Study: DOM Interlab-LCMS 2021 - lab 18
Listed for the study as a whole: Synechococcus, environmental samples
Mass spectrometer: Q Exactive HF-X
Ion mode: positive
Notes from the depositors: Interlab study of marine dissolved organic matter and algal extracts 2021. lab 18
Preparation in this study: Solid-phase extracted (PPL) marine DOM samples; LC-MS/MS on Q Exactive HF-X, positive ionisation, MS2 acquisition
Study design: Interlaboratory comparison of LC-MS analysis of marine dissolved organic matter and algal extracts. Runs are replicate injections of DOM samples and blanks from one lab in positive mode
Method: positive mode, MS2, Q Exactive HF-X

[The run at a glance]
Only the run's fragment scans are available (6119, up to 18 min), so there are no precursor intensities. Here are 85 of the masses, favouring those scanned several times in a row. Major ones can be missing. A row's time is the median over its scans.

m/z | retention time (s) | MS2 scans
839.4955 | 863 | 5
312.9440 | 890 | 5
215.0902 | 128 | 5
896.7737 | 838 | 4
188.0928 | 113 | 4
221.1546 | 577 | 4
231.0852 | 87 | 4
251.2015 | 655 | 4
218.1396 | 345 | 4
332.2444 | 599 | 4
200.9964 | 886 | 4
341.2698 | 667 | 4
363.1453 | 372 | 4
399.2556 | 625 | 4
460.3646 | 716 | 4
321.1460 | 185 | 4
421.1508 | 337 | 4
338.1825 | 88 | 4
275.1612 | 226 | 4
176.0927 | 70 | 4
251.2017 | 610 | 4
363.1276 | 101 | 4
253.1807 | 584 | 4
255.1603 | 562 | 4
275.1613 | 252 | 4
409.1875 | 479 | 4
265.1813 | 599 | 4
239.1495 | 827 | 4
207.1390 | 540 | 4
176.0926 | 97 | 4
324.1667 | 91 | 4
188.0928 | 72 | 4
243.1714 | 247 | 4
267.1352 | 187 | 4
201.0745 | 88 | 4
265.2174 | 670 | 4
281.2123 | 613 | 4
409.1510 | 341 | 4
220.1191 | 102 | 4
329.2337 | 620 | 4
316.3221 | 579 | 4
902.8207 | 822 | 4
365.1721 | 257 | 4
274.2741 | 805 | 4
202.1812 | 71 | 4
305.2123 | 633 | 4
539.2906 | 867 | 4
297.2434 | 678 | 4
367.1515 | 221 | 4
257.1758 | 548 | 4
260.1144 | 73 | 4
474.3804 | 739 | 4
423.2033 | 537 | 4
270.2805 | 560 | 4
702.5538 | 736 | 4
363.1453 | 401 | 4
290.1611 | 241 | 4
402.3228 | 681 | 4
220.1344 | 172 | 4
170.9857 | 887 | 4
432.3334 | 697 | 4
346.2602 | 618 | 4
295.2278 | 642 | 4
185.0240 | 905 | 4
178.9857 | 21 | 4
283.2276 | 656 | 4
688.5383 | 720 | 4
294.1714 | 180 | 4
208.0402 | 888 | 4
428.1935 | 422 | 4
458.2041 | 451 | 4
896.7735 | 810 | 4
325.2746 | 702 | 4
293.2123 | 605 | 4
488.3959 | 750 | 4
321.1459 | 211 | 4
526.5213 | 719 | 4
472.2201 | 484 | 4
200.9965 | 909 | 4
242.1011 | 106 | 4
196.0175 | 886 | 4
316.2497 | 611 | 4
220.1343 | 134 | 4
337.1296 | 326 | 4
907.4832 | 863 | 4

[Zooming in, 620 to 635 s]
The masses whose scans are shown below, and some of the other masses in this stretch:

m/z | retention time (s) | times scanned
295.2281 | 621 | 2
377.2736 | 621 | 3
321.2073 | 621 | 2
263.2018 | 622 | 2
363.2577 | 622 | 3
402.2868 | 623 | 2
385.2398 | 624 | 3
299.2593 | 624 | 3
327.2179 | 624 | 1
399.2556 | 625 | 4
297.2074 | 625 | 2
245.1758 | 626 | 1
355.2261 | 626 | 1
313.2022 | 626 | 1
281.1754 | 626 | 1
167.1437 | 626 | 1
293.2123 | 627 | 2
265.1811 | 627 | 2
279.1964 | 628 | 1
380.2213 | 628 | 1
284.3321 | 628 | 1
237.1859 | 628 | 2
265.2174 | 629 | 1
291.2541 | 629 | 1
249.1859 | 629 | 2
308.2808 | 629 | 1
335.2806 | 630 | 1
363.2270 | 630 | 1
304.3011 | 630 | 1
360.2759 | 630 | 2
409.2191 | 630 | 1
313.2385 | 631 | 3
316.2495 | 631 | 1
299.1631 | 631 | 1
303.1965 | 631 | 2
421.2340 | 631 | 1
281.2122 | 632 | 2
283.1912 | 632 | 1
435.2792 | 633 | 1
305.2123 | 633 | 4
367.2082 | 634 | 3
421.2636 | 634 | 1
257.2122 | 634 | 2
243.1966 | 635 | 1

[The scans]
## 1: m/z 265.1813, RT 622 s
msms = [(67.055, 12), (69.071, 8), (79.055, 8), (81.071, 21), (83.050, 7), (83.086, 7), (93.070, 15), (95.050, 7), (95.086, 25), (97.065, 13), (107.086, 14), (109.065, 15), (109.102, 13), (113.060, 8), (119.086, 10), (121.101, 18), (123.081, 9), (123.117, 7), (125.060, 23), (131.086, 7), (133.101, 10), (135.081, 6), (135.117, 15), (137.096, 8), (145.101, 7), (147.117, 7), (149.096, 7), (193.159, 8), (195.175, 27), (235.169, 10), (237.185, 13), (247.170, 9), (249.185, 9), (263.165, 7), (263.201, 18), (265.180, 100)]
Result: Ion formula C16H25O3+; adduct and structure open. (p = 1.00).
Peaks: 67.055 C5H7+ (loss of C11H18O3); 69.071 C5H9+ (loss of C11H16O3); 79.055 C6H7+ (loss of C10H18O3); 81.071 C6H9+ (loss of C10H16O3); 83.050 C5H7O+ (loss of C11H18O2); 83.086 C6H11+ (loss of C10H14O3); 93.070 C7H9+ (loss of C9H16O3); 95.050 C6H7O+ (loss of C10H18O2); 95.086 C7H11+ (loss of C9H14O3); 97.065 C6H9O+ (loss of C10H16O2); 107.086 C8H11+ (loss of C8H14O3); 109.065 C7H9O+ (loss of C9H16O2); 109.102 C8H13+ (loss of C8H12O3); 113.060 C6H9O2+ (loss of C10H16O); 119.086 C9H11+ (loss of C7H14O3); 121.101 C9H13+ (loss of C7H12O3); 123.081 C8H11O+ (loss of C8H14O2); 123.117 C9H15+ (loss of C7H10O3); 125.060 C7H9O2+ (loss of C9H16O); 131.086 C10H11+ (loss of C6H14O3); 133.101 C10H13+ (loss of C6H12O3); 135.081 C9H11O+ (loss of C7H14O2); 135.117 C10H15+ (loss of C6H10O3); 137.096 C9H13O+ (loss of C7H12O2); 145.101 C11H13+ (loss of C5H12O3); 147.117 C11H15+ (loss of C5H10O3); 149.096 C10H13O+ (loss of C6H12O2); 193.159 C13H21O+ (loss of C3H4O2); 195.175 C13H23O+ (loss of C3H2O2); 235.169 C15H23O2+ (loss of CH2O); 237.185 C15H25O2+ (loss of CO); 247.170 C16H23O2+ (loss of H2O); 265.180 C16H25O3+ precursor

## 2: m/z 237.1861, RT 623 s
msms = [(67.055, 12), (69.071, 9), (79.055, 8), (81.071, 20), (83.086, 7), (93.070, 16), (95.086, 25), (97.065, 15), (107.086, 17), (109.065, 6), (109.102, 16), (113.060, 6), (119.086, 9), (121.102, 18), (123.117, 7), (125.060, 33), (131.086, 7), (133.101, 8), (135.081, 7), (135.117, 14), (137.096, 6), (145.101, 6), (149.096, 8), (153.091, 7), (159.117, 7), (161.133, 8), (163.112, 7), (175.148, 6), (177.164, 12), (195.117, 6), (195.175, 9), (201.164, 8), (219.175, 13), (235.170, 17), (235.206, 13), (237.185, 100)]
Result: Ion formula C15H25O2+; adduct and structure open. (p = 1.00).
Peaks: 67.055 C5H7+ (loss of C10H18O2); 69.071 C5H9+ (loss of C10H16O2); 79.055 C6H7+ (loss of C9H18O2); 81.071 C6H9+ (loss of C9H16O2); 83.086 C6H11+ (loss of C9H14O2); 93.070 C7H9+ (loss of C8H16O2); 95.086 C7H11+ (loss of C8H14O2); 97.065 C6H9O+ (loss of C9H16O); 107.086 C8H11+ (loss of C7H14O2); 109.065 C7H9O+ (loss of C8H16O); 109.102 C8H13+ (loss of C7H12O2); 113.060 C6H9O2+ (loss of C9H16); 119.086 C9H11+ (loss of C6H14O2); 121.102 C9H13+ (loss of C6H12O2); 123.117 C9H15+ (loss of C6H10O2); 125.060 C7H9O2+ (loss of C8H16); 133.101 C10H13+ (loss of C5H12O2); 135.081 C9H11O+ (loss of C6H14O); 135.117 C10H15+ (loss of C5H10O2); 137.096 C9H13O+ (loss of C6H12O); 149.096 C10H13O+ (loss of C5H12O); 153.091 C9H13O2+ (loss of C6H12); 159.117 C12H15+; 161.133 C12H17+ (loss of C3H8O2); 163.112 C11H15O+ (loss of C4H10O); 175.148 C13H19+ (loss of C2H6O2); 177.164 C13H21+ (loss of C2H4O2); 195.175 C13H23O+ (loss of C2H2O); 201.164 C15H21+ (loss of 2 H2O); 219.175 C15H23O+ (loss of H2O); 237.185 C15H25O2+ precursor

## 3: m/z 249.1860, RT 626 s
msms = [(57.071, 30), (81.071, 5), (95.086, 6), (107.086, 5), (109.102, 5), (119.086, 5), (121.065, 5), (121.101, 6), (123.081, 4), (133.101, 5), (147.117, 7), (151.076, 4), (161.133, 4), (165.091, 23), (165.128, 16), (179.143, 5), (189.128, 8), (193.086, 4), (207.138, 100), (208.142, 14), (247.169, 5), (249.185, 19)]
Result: Ion formula C16H25O2+; adduct and structure open. (p = 1.00).
Peaks: 57.071 C4H9+ (loss of C12H16O2); 81.071 C6H9+ (loss of C10H16O2); 95.086 C7H11+ (loss of C9H14O2); 107.086 C8H11+ (loss of C8H14O2); 109.102 C8H13+ (loss of C8H12O2); 119.086 C9H11+ (loss of C7H14O2); 121.065 C8H9O+ (loss of C8H16O); 121.101 C9H13+ (loss of C7H12O2); 123.081 C8H11O+ (loss of C8H14O); 133.101 C10H13+ (loss of C6H12O2); 147.117 C11H15+ (loss of C5H10O2); 151.076 C9H11O2+ (loss of C7H14); 161.133 C12H17+ (loss of C4H8O2); 165.091 C10H13O2+ (loss of C6H12); 165.128 C11H17O+ (loss of C5H8O); 179.143 C12H19O+ (loss of C4H6O); 189.128 C13H17O+ (loss of C3H8O); 207.138 C13H19O2+ (loss of C3H6); 249.185 C16H25O2+ precursor

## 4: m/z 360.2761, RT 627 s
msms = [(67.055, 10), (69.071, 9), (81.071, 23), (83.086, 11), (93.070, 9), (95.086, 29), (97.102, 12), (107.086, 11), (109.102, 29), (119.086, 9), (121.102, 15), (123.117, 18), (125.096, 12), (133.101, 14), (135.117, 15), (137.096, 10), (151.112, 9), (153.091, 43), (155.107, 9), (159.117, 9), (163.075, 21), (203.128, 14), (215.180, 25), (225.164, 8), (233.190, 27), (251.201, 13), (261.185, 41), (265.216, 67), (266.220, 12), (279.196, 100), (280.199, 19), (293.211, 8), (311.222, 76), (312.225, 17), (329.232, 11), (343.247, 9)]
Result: Ion formula C19H38NO5+; adduct and structure open. (p = 1.00).
Peaks: 67.055 C5H7+; 69.071 C5H9+; 81.071 C6H9+; 83.086 C6H11+; 93.070 C7H9+; 95.086 C7H11+; 97.102 C7H13+; 107.086 C8H11+; 109.102 C8H13+; 119.086 C9H11+; 121.102 C9H13+; 123.117 C9H15+; 125.096 C8H13O+; 133.101 C10H13+; 135.117 C10H15+; 137.096 C9H13O+; 151.112 C10H15O+; 153.091 C9H13O2+; 155.107 C9H15O2+; 159.117 C12H15+; 163.075 C10H11O2+; 203.128 C10H19O4+ (loss of C9H19NO); 215.180 C16H23+; 233.190 C16H25O+; 251.201 C16H27O2+; 261.185 C17H25O2+; 265.216 C17H29O2+; 279.196 C17H27O3+; 293.211 C18H29O3+; 311.222 C18H31O4+; 329.232 C18H33O5+ (loss of CH5N); 343.247 C19H35O5+ (loss of NH3)

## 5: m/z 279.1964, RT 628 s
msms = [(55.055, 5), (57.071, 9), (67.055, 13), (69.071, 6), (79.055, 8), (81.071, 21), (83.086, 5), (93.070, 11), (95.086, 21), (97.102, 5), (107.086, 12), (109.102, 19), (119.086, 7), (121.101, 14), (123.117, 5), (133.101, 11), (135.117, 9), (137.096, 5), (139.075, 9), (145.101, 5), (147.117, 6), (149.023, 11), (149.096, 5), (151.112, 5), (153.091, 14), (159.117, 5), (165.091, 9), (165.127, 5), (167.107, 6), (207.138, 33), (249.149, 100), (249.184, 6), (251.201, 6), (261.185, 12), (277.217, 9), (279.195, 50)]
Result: Ion formula C17H27O3+; adduct and structure open. (p = 0.99).
Peaks: 55.055 C4H7+; 57.071 C4H9+; 67.055 C5H7+; 69.071 C5H9+; 79.055 C6H7+; 81.071 C6H9+ (loss of C11H18O3); 83.086 C6H11+ (loss of C11H16O3); 93.070 C7H9+ (loss of C10H18O3); 95.086 C7H11+ (loss of C10H16O3); 97.102 C7H13+ (loss of C10H14O3); 107.086 C8H11+ (loss of C9H16O3); 109.102 C8H13+ (loss of C9H14O3); 119.086 C9H11+ (loss of C8H16O3); 121.101 C9H13+ (loss of C8H14O3); 123.117 C9H15+ (loss of C8H12O3); 133.101 C10H13+ (loss of C7H14O3); 135.117 C10H15+ (loss of C7H12O3); 137.096 C9H13O+ (loss of C8H14O2); 139.075 C8H11O2+ (loss of C9H16O); 145.101 C11H13+ (loss of C6H14O3); 147.117 C11H15+ (loss of C6H12O3); 149.096 C10H13O+ (loss of C7H14O2); 151.112 C10H15O+ (loss of C7H12O2); 153.091 C9H13O2+ (loss of C8H14O); 159.117 C12H15+ (loss of C5H12O3); 165.091 C10H13O2+ (loss of C7H14O); 165.127 C11H17O+ (loss of C6H10O2); 167.107 C10H15O2+ (loss of C7H12O); 207.138 C13H19O2+ (loss of C4H8O); 249.149 C15H21O3+ (loss of C2H6); 249.184 C16H25O2+ (loss of CH2O); 251.201 C16H27O2+ (loss of CO); 261.185 C17H25O2+ (loss of H2O); 279.195 C17H27O3+ precursor

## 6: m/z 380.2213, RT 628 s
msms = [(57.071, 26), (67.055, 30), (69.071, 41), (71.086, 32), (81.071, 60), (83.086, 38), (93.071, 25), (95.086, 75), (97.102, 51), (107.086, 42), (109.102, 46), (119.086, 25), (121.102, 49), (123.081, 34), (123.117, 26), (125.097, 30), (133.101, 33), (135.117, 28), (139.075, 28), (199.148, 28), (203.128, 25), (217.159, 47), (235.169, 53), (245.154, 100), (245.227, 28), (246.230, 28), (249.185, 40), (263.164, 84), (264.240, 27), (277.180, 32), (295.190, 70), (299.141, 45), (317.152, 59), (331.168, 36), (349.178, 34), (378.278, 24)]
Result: Neutral losses: CH5N to 349.178. Low-mass fragments fit 135.117 C10H15+, 133.101 C10H13+, 125.097 C8H13O+, 123.117 C9H15+, 121.102 C9H13+, 119.086 C9H11+, 109.102 C8H13+, 107.086 C8H11+, 97.102 C7H13+, 95.086 C7H11+, 93.071 C7H9+, 83.086 C6H11+, 81.071 C6H9+, 71.086 C5H11+, 69.071 C5H9+, 67.055 C5H7+, 57.071 C4H9+.

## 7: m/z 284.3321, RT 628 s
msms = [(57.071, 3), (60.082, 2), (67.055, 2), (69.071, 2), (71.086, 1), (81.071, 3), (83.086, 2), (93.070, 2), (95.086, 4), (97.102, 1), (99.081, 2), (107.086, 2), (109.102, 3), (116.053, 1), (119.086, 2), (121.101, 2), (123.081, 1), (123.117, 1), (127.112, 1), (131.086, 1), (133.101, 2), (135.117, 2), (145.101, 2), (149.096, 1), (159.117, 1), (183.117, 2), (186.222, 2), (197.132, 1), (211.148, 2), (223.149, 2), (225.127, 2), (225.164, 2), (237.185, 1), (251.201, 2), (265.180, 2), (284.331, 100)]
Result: Best ion formula, uncertain: C19H42N+.

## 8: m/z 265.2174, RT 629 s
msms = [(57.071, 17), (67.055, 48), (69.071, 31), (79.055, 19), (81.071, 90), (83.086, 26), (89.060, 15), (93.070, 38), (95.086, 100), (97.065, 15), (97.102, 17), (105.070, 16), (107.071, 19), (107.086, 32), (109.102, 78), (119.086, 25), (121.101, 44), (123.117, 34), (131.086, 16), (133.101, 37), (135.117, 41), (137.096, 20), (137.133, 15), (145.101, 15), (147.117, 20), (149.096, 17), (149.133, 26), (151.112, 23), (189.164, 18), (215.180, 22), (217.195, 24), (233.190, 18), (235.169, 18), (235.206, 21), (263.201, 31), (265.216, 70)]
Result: Ion formula C17H29O2+; adduct and structure open. (p = 1.00).
Peaks: 57.071 C4H9+; 67.055 C5H7+ (loss of C12H22O2); 69.071 C5H9+ (loss of C12H20O2); 79.055 C6H7+ (loss of C11H22O2); 81.071 C6H9+ (loss of C11H20O2); 83.086 C6H11+ (loss of C11H18O2); 93.070 C7H9+ (loss of C10H20O2); 95.086 C7H11+ (loss of C10H18O2); 97.065 C6H9O+ (loss of C11H20O); 97.102 C7H13+ (loss of C10H16O2); 105.070 C8H9+ (loss of C9H20O2); 107.086 C8H11+ (loss of C9H18O2); 109.102 C8H13+ (loss of C9H16O2); 119.086 C9H11+ (loss of C8H18O2); 121.101 C9H13+ (loss of C8H16O2); 123.117 C9H15+ (loss of C8H14O2); 131.086 C10H11+; 133.101 C10H13+ (loss of C7H16O2); 135.117 C10H15+ (loss of C7H14O2); 137.096 C9H13O+ (loss of C8H16O); 137.133 C10H17+ (loss of C7H12O2); 145.101 C11H13+; 147.117 C11H15+ (loss of C6H14O2); 149.096 C10H13O+ (loss of C7H16O); 149.133 C11H17+ (loss of C6H12O2); 151.112 C10H15O+ (loss of C7H14O); 189.164 C14H21+ (loss of C3H8O2); 215.180 C16H23+; 217.195 C16H25+ (loss of CH4O2); 233.190 C16H25O+ (loss of CH4O); 235.169 C15H23O2+ (loss of C2H6); 235.206 C16H27O+ (loss of CH2O); 265.216 C17H29O2+ precursor

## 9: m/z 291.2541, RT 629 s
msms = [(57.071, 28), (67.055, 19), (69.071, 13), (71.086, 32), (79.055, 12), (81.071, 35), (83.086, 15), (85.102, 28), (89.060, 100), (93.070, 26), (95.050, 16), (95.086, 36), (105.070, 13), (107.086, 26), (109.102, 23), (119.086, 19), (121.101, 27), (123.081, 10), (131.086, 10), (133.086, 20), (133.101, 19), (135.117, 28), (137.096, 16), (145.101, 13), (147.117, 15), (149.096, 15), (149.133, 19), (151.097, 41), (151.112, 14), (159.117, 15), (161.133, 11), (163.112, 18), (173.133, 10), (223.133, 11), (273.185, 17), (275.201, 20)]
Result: Best ion formula, uncertain: C16H35O4+. (p = 0.59).
Peaks: 57.071 C4H9+; 67.055 C5H7+; 69.071 C5H9+; 71.086 C5H11+; 79.055 C6H7+; 81.071 C6H9+; 83.086 C6H11+; 85.102 C6H13+; 93.070 C7H9+; 95.050 C6H7O+; 95.086 C7H11+; 105.070 C8H9+; 107.086 C8H11+; 109.102 C8H13+; 119.086 C9H11+; 121.101 C9H13+; 123.081 C8H11O+; 133.101 C10H13+; 135.117 C10H15+; 137.096 C9H13O+; 147.117 C11H15+; 149.133 C11H17+; 151.097 C6H15O4+ (loss of C10H20); 151.112 C10H15O+
Ranked candidates for C16H34O4 [M+H]+: 2-[2-(2-decoxyethoxy)ethoxy]ethanol, CCCCCCCCCCOCCOCCOCCO (0.19); 2-[2-[2-(7-methylnonoxy)ethoxy]ethoxy]ethanol, CCC(C)CCCCCCOCCOCCOCCO (0.04); 2-[2-[2-(3-methylnonoxy)ethoxy]ethoxy]ethanol, CCCCCCC(C)CCOCCOCCOCCO (0.03); none of these (0.74)

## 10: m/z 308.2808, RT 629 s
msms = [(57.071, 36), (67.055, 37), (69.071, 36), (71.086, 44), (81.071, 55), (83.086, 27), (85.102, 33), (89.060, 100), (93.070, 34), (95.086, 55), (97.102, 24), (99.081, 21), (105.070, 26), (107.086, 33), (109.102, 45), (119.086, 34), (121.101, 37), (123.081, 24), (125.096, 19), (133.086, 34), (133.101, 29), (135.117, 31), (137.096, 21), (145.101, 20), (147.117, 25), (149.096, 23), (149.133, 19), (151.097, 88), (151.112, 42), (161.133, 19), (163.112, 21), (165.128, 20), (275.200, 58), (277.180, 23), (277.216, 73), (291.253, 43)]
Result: Best ion formula, uncertain: C16H38NO4+. A better scan would help confirm this. (p = 0.78).
Peaks: 57.071 C4H9+; 67.055 C5H7+; 69.071 C5H9+; 71.086 C5H11+; 81.071 C6H9+; 83.086 C6H11+; 85.102 C6H13+; 93.070 C7H9+; 95.086 C7H11+; 97.102 C7H13+; 99.081 C6H11O+; 105.070 C8H9+; 107.086 C8H11+; 109.102 C8H13+; 119.086 C9H11+; 121.101 C9H13+; 123.081 C8H11O+; 125.096 C8H13O+; 133.101 C10H13+; 135.117 C10H15+; 137.096 C9H13O+; 147.117 C11H15+; 149.133 C11H17+; 151.097 C6H15O4+ (loss of C10H23N); 151.112 C10H15O+; 161.133 C12H17+; 165.128 C11H17O+; 291.253 C16H35O4+ (loss of NH3)
Ranked candidates for C16H34O4 [M+NH4]+: 2-[2-(2-decoxyethoxy)ethoxy]ethanol, CCCCCCCCCCOCCOCCOCCO (0.28); none of these (0.72)

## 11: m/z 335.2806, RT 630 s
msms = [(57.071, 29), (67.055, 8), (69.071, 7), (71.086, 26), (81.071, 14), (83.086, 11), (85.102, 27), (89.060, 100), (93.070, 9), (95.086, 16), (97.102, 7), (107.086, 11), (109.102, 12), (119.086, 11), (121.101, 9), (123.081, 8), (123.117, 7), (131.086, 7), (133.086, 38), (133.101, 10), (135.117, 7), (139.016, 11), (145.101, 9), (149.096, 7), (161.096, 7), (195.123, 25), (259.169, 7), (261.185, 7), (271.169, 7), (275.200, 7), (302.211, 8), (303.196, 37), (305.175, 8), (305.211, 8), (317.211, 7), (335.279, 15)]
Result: C18H39O5+; most likely C18H38O5 as [M+H]+. No structure assigned. (p = 0.95).
Peaks: 57.071 C4H9+; 67.055 C5H7+; 69.071 C5H9+; 71.086 C5H11+; 81.071 C6H9+; 83.086 C6H11+; 85.102 C6H13+; 93.070 C7H9+; 95.086 C7H11+; 97.102 C7H13+; 107.086 C8H11+; 109.102 C8H13+; 119.086 C9H11+; 121.101 C9H13+; 123.081 C8H11O+; 123.117 C9H15+; 131.086 C10H11+; 133.101 C10H13+; 135.117 C10H15+; 145.101 C11H13+; 149.096 C10H13O+; 195.123 C8H19O5+ (loss of C10H20); 335.279 C18H39O5+ precursor
Ranked candidates for C18H38O5 [M+H]+: 2-[2-[2-(2-decoxyethoxy)ethoxy]ethoxy]ethanol, CCCCCCCCCCOCCOCCOCCOCCO (0.41); none of these (0.59)

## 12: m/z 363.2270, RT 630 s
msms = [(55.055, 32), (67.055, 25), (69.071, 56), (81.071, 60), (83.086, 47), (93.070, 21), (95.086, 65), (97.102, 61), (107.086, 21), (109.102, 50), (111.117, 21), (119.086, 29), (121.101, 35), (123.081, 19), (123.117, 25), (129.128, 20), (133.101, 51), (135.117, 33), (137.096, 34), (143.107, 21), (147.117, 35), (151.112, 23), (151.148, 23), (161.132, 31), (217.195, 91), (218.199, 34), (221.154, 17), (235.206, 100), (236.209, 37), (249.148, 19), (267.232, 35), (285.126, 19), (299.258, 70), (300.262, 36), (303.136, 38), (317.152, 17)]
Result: Low-mass fragments fit 161.132 C12H17+, 151.148 C11H19+, 147.117 C11H15+, 135.117 C10H15+, 133.101 C10H13+, 123.117 C9H15+, 121.101 C9H13+, 119.086 C9H11+, 111.117 C8H15+, 109.102 C8H13+, 107.086 C8H11+, 97.102 C7H13+, 95.086 C7H11+, 93.070 C7H9+, 83.086 C6H11+, 81.071 C6H9+, 69.071 C5H9+, 67.055 C5H7+, 55.055 C4H7+.

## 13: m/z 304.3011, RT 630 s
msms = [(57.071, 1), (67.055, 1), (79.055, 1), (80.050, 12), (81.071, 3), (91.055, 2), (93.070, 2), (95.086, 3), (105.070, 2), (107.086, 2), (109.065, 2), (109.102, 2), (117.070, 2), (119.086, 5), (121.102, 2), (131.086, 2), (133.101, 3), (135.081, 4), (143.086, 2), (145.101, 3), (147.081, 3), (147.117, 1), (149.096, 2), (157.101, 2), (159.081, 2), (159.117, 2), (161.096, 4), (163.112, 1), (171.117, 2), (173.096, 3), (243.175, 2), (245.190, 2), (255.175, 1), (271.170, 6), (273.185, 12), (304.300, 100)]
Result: Ion formula C21H38N+; adduct and structure open. A better scan would help confirm this. (p = 0.92).
Peaks: 57.071 C4H9+; 67.055 C5H7+; 79.055 C6H7+; 80.050 C5H6N+; 81.071 C6H9+; 91.055 C7H7+; 93.070 C7H9+; 95.086 C7H11+; 105.070 C8H9+ (loss of C13H29N); 107.086 C8H11+ (loss of C13H27N); 109.102 C8H13+ (loss of C13H25N); 117.070 C9H9+; 119.086 C9H11+ (loss of C12H27N); 121.102 C9H13+ (loss of C12H25N); 131.086 C10H11+; 133.101 C10H13+ (loss of C11H25N); 145.101 C11H13+; 147.117 C11H15+ (loss of C10H23N); 159.117 C12H15+; 304.300 C21H38N+ precursor

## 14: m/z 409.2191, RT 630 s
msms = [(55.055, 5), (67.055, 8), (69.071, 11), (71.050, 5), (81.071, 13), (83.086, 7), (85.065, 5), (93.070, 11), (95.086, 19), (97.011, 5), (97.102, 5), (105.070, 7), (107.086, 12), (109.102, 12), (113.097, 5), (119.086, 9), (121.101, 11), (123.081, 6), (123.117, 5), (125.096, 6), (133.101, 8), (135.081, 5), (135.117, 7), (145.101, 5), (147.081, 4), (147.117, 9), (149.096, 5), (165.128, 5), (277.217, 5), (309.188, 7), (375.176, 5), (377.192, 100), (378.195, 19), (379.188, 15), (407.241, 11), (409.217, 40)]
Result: Neutral losses: CH4O to 377.192. Low-mass fragments fit 147.117 C11H15+, 145.101 C11H13+, 135.117 C10H15+, 133.101 C10H13+, 123.117 C9H15+, 121.101 C9H13+, 119.086 C9H11+, 109.102 C8H13+, 107.086 C8H11+, 105.070 C8H9+, 95.086 C7H11+, 93.070 C7H9+, 83.086 C6H11+, 81.071 C6H9+, 69.071 C5H9+, 67.055 C5H7+. Formula candidates: C17H33N2O9+, score 0.15.

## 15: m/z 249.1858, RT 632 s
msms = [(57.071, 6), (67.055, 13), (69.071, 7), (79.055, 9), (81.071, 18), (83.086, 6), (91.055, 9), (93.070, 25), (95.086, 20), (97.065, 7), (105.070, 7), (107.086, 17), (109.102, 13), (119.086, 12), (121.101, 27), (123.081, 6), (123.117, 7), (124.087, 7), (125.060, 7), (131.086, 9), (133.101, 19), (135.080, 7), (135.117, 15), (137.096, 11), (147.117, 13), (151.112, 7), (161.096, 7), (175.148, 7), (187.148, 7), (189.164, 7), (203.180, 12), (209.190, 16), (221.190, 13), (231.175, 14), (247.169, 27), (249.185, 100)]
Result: Ion formula C16H25O2+; adduct and structure open. (p = 1.00).
Peaks: 57.071 C4H9+ (loss of C12H16O2); 67.055 C5H7+ (loss of C11H18O2); 69.071 C5H9+ (loss of C11H16O2); 79.055 C6H7+ (loss of C10H18O2); 81.071 C6H9+ (loss of C10H16O2); 83.086 C6H11+ (loss of C10H14O2); 91.055 C7H7+ (loss of C9H18O2); 93.070 C7H9+ (loss of C9H16O2); 95.086 C7H11+ (loss of C9H14O2); 97.065 C6H9O+ (loss of C10H16O); 105.070 C8H9+ (loss of C8H16O2); 107.086 C8H11+ (loss of C8H14O2); 109.102 C8H13+ (loss of C8H12O2); 119.086 C9H11+ (loss of C7H14O2); 121.101 C9H13+ (loss of C7H12O2); 123.081 C8H11O+ (loss of C8H14O); 123.117 C9H15+ (loss of C7H10O2); 125.060 C7H9O2+ (loss of C9H16); 131.086 C10H11+ (loss of C6H14O2); 133.101 C10H13+ (loss of C6H12O2); 135.080 C9H11O+ (loss of C7H14O); 135.117 C10H15+ (loss of C6H10O2); 137.096 C9H13O+ (loss of C7H12O); 147.117 C11H15+ (loss of C5H10O2); 151.112 C10H15O+ (loss of C6H10O); 161.096 C11H13O+ (loss of C5H12O); 175.148 C13H19+ (loss of C3H6O2); 187.148 C14H19+ (loss of C2H6O2); 189.164 C14H21+ (loss of C2H4O2); 203.180 C15H23+ (loss of CH2O2); 221.190 C15H25O+ (loss of CO); 231.175 C16H23O+ (loss of H2O); 249.185 C16H25O2+ precursor

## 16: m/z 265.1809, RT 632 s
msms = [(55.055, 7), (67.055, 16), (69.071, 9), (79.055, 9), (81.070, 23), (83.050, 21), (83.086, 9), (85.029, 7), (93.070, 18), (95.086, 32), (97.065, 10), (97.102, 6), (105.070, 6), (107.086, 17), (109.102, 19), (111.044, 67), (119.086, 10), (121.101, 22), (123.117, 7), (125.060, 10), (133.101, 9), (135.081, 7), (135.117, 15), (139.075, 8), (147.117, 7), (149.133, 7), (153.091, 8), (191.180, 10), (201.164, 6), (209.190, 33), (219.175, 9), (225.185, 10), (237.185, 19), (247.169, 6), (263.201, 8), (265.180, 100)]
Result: Ion formula C16H25O3+; adduct and structure open. (p = 0.99).
Peaks: 55.055 C4H7+; 67.055 C5H7+ (loss of C11H18O3); 69.071 C5H9+ (loss of C11H16O3); 79.055 C6H7+ (loss of C10H18O3); 81.070 C6H9+ (loss of C10H16O3); 83.050 C5H7O+ (loss of C11H18O2); 83.086 C6H11+ (loss of C10H14O3); 85.029 C4H5O2+ (loss of C12H20O); 93.070 C7H9+ (loss of C9H16O3); 95.086 C7H11+ (loss of C9H14O3); 97.065 C6H9O+ (loss of C10H16O2); 97.102 C7H13+ (loss of C9H12O3); 105.070 C8H9+ (loss of C8H16O3); 107.086 C8H11+ (loss of C8H14O3); 109.102 C8H13+ (loss of C8H12O3); 111.044 C6H7O2+ (loss of C10H18O); 119.086 C9H11+ (loss of C7H14O3); 121.101 C9H13+ (loss of C7H12O3); 123.117 C9H15+ (loss of C7H10O3); 125.060 C7H9O2+ (loss of C9H16O); 133.101 C10H13+ (loss of C6H12O3); 135.081 C9H11O+ (loss of C7H14O2); 135.117 C10H15+ (loss of C6H10O3); 139.075 C8H11O2+ (loss of C8H14O); 147.117 C11H15+ (loss of C5H10O3); 149.133 C11H17+ (loss of C5H8O3); 153.091 C9H13O2+ (loss of C7H12O); 191.180 C14H23+ (loss of C2H2O3); 201.164 C15H21+ (loss of CH2O2 + H2O); 209.190 C14H25O+ (loss of C2O2); 219.175 C15H23O+ (loss of CH2O2); 237.185 C15H25O2+ (loss of CO); 247.169 C16H23O2+ (loss of H2O); 265.180 C16H25O3+ precursor

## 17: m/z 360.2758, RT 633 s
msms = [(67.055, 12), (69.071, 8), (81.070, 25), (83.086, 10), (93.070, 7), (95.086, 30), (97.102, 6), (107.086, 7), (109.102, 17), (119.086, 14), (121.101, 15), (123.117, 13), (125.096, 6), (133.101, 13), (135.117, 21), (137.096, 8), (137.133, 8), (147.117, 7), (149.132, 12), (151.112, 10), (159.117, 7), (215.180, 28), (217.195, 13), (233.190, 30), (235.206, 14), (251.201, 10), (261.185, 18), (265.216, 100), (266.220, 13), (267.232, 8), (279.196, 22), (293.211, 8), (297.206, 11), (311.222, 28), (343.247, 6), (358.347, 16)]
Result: Ion formula C19H38NO5+; adduct and structure open. (p = 0.99).
Peaks: 67.055 C5H7+; 69.071 C5H9+; 81.070 C6H9+; 83.086 C6H11+; 93.070 C7H9+; 95.086 C7H11+; 97.102 C7H13+; 107.086 C8H11+; 109.102 C8H13+; 119.086 C9H11+; 121.101 C9H13+; 123.117 C9H15+; 125.096 C8H13O+; 133.101 C10H13+; 135.117 C10H15+; 137.096 C9H13O+; 137.133 C10H17+; 147.117 C11H15+; 149.132 C11H17+; 151.112 C10H15O+; 159.117 C12H15+; 215.180 C16H23+; 217.195 C16H25+; 233.190 C16H25O+; 235.206 C16H27O+; 251.201 C16H27O2+; 261.185 C17H25O2+; 265.216 C17H29O2+; 267.232 C17H31O2+ (loss of C2H7NO3); 279.196 C17H27O3+; 293.211 C18H29O3+; 297.206 C17H29O4+; 311.222 C18H31O4+; 343.247 C19H35O5+ (loss of NH3)

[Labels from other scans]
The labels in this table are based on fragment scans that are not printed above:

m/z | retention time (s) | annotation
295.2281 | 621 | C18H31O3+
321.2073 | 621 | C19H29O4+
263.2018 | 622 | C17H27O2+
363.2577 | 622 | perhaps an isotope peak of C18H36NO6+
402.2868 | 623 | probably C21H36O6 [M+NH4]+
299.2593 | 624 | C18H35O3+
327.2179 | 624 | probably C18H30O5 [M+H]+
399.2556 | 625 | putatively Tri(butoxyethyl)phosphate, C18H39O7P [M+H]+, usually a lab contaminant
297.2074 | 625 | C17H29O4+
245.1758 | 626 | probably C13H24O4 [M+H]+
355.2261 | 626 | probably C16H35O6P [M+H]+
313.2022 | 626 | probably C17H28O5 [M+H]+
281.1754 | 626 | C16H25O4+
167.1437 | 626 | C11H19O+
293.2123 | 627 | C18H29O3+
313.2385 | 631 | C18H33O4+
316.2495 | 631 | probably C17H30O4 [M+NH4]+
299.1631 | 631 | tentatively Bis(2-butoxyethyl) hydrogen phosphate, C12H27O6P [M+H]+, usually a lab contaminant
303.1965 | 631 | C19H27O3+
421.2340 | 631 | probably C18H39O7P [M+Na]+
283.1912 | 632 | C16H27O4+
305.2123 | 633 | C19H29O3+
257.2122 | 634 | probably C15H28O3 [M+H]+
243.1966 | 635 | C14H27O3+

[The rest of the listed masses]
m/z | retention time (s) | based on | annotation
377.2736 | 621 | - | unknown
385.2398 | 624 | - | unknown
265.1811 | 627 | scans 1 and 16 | C16H25O3+
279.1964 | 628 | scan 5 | C17H27O3+
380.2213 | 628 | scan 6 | unknown
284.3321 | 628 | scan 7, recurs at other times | tentatively C19H42N+ (perhaps background, or a peak's tail)
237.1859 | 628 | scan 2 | C15H25O2+
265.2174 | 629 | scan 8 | C17H29O2+
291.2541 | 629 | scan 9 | tentatively C16H35O4+
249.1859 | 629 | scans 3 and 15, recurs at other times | C16H25O2+ (perhaps background, or a peak's tail)
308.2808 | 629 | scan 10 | tentatively C16H38NO4+
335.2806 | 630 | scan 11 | probably C18H38O5 [M+H]+
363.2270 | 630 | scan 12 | unknown
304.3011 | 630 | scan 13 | probably C21H38N+
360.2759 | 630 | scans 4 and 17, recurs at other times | C19H38NO5+ (perhaps background, or a peak's tail)
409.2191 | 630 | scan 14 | unknown
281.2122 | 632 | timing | probably [M+H-H2O]+ of the molecule that gives 316.2495 (C17H30O4)
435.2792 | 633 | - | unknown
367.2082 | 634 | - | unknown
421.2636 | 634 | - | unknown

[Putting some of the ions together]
- At 631 s, 2 masses probably come from one molecule, C17H30O4: 316.2495 [M+NH4]+ and 281.2122 [M+H-H2O]+.